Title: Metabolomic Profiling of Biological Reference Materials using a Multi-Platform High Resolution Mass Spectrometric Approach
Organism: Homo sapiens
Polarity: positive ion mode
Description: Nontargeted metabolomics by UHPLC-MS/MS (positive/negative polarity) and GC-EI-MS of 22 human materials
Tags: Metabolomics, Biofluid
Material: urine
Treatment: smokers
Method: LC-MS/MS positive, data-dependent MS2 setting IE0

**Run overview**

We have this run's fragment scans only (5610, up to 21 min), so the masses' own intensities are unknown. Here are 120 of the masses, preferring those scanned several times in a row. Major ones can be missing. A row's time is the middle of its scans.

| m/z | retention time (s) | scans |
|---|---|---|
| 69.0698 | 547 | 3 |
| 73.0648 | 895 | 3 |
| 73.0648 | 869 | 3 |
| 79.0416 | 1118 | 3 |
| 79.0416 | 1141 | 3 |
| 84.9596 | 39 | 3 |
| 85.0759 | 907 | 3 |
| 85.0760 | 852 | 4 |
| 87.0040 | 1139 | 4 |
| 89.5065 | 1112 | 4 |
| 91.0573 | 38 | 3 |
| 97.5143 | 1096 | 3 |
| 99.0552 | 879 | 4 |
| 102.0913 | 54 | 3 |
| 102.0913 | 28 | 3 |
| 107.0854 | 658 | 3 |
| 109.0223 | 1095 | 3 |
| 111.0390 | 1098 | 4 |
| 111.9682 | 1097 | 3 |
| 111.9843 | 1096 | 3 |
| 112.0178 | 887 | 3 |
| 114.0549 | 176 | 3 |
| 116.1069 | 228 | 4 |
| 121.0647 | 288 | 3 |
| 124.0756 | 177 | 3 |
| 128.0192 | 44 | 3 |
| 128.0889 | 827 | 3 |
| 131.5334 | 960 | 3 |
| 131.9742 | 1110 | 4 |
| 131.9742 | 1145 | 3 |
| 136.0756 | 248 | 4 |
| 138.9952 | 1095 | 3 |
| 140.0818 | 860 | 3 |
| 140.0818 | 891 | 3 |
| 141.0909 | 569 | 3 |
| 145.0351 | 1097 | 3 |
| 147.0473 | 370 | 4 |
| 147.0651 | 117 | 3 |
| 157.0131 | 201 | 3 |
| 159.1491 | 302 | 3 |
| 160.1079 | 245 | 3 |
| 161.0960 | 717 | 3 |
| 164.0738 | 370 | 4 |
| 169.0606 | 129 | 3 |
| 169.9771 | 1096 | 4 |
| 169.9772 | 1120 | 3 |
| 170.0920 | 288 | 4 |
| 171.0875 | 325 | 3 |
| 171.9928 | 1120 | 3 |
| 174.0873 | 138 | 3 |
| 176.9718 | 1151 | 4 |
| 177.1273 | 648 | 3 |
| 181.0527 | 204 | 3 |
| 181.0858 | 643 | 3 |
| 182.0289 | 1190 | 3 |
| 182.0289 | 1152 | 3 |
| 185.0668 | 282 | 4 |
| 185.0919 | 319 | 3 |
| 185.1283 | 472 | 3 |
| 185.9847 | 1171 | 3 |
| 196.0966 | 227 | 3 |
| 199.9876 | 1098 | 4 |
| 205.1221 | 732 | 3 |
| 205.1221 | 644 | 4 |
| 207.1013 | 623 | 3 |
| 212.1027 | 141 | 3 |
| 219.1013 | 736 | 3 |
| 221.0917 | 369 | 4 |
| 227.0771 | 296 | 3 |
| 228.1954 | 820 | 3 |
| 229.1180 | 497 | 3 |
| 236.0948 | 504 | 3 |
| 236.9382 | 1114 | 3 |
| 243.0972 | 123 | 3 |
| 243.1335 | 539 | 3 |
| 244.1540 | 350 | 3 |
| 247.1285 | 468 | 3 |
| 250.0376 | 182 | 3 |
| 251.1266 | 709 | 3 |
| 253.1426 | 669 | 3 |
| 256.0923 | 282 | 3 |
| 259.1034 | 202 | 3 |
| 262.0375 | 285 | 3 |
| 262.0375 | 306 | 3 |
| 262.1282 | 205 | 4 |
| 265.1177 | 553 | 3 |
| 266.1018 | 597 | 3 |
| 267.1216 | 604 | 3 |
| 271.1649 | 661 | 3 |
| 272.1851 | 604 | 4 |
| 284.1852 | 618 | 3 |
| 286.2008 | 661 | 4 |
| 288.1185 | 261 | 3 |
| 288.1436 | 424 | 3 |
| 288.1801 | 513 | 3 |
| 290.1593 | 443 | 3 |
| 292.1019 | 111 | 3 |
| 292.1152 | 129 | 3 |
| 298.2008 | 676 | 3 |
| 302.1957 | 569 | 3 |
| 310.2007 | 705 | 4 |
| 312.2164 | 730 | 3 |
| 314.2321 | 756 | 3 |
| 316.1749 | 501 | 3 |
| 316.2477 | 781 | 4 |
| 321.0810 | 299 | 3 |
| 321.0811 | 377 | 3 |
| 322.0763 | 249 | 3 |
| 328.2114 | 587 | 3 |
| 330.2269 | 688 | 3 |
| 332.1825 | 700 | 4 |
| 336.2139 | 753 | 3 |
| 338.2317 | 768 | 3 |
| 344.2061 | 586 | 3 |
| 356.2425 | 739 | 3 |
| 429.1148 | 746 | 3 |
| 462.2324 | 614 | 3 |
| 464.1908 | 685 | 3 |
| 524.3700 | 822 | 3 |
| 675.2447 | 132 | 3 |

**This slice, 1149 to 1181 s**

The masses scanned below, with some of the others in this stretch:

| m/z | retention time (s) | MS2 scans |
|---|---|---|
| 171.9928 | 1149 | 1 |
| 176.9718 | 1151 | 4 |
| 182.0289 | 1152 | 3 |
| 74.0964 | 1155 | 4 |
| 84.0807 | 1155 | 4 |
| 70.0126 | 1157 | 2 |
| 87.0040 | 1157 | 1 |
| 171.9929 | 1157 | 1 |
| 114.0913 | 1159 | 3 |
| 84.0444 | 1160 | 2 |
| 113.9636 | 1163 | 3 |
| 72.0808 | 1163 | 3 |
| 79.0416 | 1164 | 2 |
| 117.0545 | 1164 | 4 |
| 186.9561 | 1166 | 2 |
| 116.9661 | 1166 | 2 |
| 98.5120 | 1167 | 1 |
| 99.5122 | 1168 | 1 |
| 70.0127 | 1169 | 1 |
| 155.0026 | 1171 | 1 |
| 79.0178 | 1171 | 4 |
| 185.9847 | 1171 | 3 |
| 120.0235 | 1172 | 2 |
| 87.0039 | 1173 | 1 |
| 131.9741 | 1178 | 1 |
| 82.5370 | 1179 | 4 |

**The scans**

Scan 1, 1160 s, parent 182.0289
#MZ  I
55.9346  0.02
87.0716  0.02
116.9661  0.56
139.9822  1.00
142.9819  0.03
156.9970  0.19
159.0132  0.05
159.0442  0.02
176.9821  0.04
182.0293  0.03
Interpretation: Likely inorganic or metal-containing ion. (p = 0.80)

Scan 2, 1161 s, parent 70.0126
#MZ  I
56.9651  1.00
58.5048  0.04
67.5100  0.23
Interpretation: Likely inorganic or metal-containing ion. This scan alone may not settle the call. (p = 0.78)

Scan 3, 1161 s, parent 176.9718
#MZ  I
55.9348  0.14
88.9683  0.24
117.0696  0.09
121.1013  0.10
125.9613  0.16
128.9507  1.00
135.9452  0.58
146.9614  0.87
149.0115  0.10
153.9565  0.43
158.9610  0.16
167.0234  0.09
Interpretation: Likely inorganic or metal-containing ion. (p = 0.80)

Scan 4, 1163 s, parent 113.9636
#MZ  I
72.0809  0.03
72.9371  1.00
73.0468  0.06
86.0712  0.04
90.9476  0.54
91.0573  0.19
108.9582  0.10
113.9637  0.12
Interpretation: Reads as iron adduct ion (FeC2H4NO+). (p = 0.97)

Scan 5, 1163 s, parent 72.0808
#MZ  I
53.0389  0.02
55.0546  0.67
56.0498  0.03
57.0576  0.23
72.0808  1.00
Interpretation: C4H10N+; most likely C4H9N as [M+H]+. No structure assigned. (p = 0.92).
Possible structures (probability): Pyrrolidine, C1CCNC1 as [M+H]+, p=0.12; 1-amino-2-methylpropan-2-ol, CC(C)(O)CN as [M+H-H2O]+, p=0.05; other, p=0.83
Peak assignments: 72.0808 = precursor; 55.0546 = C4H7+ (NH3 lost)

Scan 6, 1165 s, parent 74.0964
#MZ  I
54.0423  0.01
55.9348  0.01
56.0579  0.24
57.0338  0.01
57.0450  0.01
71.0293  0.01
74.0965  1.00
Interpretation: Ion formula C4H12N+; adduct and structure open.

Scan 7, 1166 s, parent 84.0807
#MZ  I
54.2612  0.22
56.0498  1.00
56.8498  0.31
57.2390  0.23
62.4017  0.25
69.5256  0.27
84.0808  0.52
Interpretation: Ion formula C5H10N+; adduct and structure open. This scan alone may not settle the call.

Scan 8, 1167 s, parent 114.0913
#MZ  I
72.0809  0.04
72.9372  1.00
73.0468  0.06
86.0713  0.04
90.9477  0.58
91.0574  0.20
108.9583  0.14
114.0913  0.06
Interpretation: Tentative composition C6H12NO+. Much of the strong signal is not assigned to this ion.

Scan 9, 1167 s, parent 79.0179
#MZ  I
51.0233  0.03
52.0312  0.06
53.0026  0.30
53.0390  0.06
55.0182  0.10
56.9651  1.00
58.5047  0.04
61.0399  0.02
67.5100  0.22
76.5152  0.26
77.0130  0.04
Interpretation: Ion formula C5H3O+; adduct and structure open. May be an in-source fragment. Much of the strong signal is not assigned to this ion.

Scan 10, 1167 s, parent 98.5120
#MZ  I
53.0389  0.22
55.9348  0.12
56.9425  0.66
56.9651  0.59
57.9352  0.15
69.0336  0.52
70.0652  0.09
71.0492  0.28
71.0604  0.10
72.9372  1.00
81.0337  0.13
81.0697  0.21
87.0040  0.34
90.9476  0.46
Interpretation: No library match. No formula scored well.

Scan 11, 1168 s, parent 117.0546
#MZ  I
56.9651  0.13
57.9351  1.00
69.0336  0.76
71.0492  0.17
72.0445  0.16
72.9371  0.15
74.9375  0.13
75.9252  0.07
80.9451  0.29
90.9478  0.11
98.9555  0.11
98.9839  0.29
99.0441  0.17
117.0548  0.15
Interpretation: C5H9O3+; most likely C5H8O3 as [M+H]+. No structure assigned.

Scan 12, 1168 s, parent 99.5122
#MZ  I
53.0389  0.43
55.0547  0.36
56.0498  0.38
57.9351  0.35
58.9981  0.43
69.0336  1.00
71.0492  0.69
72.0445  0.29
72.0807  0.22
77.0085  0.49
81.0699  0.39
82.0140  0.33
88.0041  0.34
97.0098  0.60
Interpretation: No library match. No formula scored well.

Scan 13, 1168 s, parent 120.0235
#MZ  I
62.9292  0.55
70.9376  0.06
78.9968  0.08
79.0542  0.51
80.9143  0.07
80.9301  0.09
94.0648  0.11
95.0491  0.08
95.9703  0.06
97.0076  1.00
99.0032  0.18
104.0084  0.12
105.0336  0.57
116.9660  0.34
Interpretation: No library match. No formula scored well.

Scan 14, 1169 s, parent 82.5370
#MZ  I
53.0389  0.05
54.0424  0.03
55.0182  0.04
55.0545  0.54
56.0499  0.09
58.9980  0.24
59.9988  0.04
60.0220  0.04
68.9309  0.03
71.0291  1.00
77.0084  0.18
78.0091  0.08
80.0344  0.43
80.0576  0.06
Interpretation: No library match. No formula scored well.

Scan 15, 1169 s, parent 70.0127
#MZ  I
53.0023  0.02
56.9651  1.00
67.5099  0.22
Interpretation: Likely inorganic or metal-containing ion. This scan alone may not settle the call. (p = 0.78)

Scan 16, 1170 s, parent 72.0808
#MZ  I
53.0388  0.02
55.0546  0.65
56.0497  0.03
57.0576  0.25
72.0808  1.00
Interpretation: C4H10N+; most likely C4H9N as [M+H]+. No structure assigned. (p = 0.92).
Possible structures (probability): Pyrrolidine, C1CCNC1 as [M+H]+, p=0.12; 1-amino-2-methylpropan-2-ol, CC(C)(O)CN as [M+H-H2O]+, p=0.05; other, p=0.83
Peak assignments: 72.0808 = precursor; 55.0546 = C4H7+ (NH3 lost)

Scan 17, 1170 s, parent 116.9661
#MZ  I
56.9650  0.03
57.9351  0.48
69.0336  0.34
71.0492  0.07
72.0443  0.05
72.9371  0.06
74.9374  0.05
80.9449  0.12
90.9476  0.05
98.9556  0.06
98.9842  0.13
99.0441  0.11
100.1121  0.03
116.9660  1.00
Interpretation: Likely inorganic or metal-containing ion. (p = 0.80)

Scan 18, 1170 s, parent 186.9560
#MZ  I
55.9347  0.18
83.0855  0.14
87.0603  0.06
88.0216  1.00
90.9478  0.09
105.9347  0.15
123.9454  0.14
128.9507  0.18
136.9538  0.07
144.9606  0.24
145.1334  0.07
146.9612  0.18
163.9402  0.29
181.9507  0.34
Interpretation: Likely inorganic or metal-containing ion. (p = 0.80)

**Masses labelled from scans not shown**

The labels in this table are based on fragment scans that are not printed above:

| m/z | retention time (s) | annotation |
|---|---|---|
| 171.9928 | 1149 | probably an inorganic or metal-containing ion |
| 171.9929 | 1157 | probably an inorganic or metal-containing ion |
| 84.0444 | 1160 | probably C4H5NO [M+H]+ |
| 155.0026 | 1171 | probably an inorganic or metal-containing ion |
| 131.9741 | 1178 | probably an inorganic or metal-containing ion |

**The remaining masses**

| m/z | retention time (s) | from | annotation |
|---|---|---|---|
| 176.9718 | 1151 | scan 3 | probably an inorganic or metal-containing ion |
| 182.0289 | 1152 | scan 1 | probably an inorganic or metal-containing ion |
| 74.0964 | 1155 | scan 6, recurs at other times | probably C4H12N+ (perhaps background, or a peak's tail) |
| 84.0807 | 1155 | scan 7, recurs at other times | probably C5H10N+ (perhaps background, or a peak's tail) |
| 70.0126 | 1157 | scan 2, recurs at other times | probably an inorganic or metal-containing ion (perhaps background, or a peak's tail) |
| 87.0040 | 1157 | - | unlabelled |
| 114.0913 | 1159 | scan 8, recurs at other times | tentatively C6H12NO+ (the spectrum may be mixed) (perhaps background, or a peak's tail) |
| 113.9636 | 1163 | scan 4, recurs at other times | probably an iron adduct ion (perhaps background, or a peak's tail) |
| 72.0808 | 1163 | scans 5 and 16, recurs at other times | probably C4H9N [M+H]+ (perhaps background, or a peak's tail) |
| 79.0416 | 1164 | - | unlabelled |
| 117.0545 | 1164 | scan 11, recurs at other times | probably C5H8O3 [M+H]+ (perhaps background, or a peak's tail) |
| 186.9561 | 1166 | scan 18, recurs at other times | probably an inorganic or metal-containing ion (perhaps background, or a peak's tail) |
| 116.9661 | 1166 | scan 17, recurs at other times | probably an inorganic or metal-containing ion (perhaps background, or a peak's tail) |
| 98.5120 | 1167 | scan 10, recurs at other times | unlabelled (perhaps background, or a peak's tail) |
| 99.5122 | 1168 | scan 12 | unlabelled |
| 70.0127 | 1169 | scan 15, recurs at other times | probably an inorganic or metal-containing ion (perhaps background, or a peak's tail) |
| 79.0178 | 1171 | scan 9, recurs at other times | probably C5H3O+ (the spectrum may be mixed) (perhaps background, or a peak's tail) |
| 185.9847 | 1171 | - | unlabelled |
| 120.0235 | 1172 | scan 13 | unlabelled |
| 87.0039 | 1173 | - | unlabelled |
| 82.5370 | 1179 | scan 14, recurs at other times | unlabelled (perhaps background, or a peak's tail) |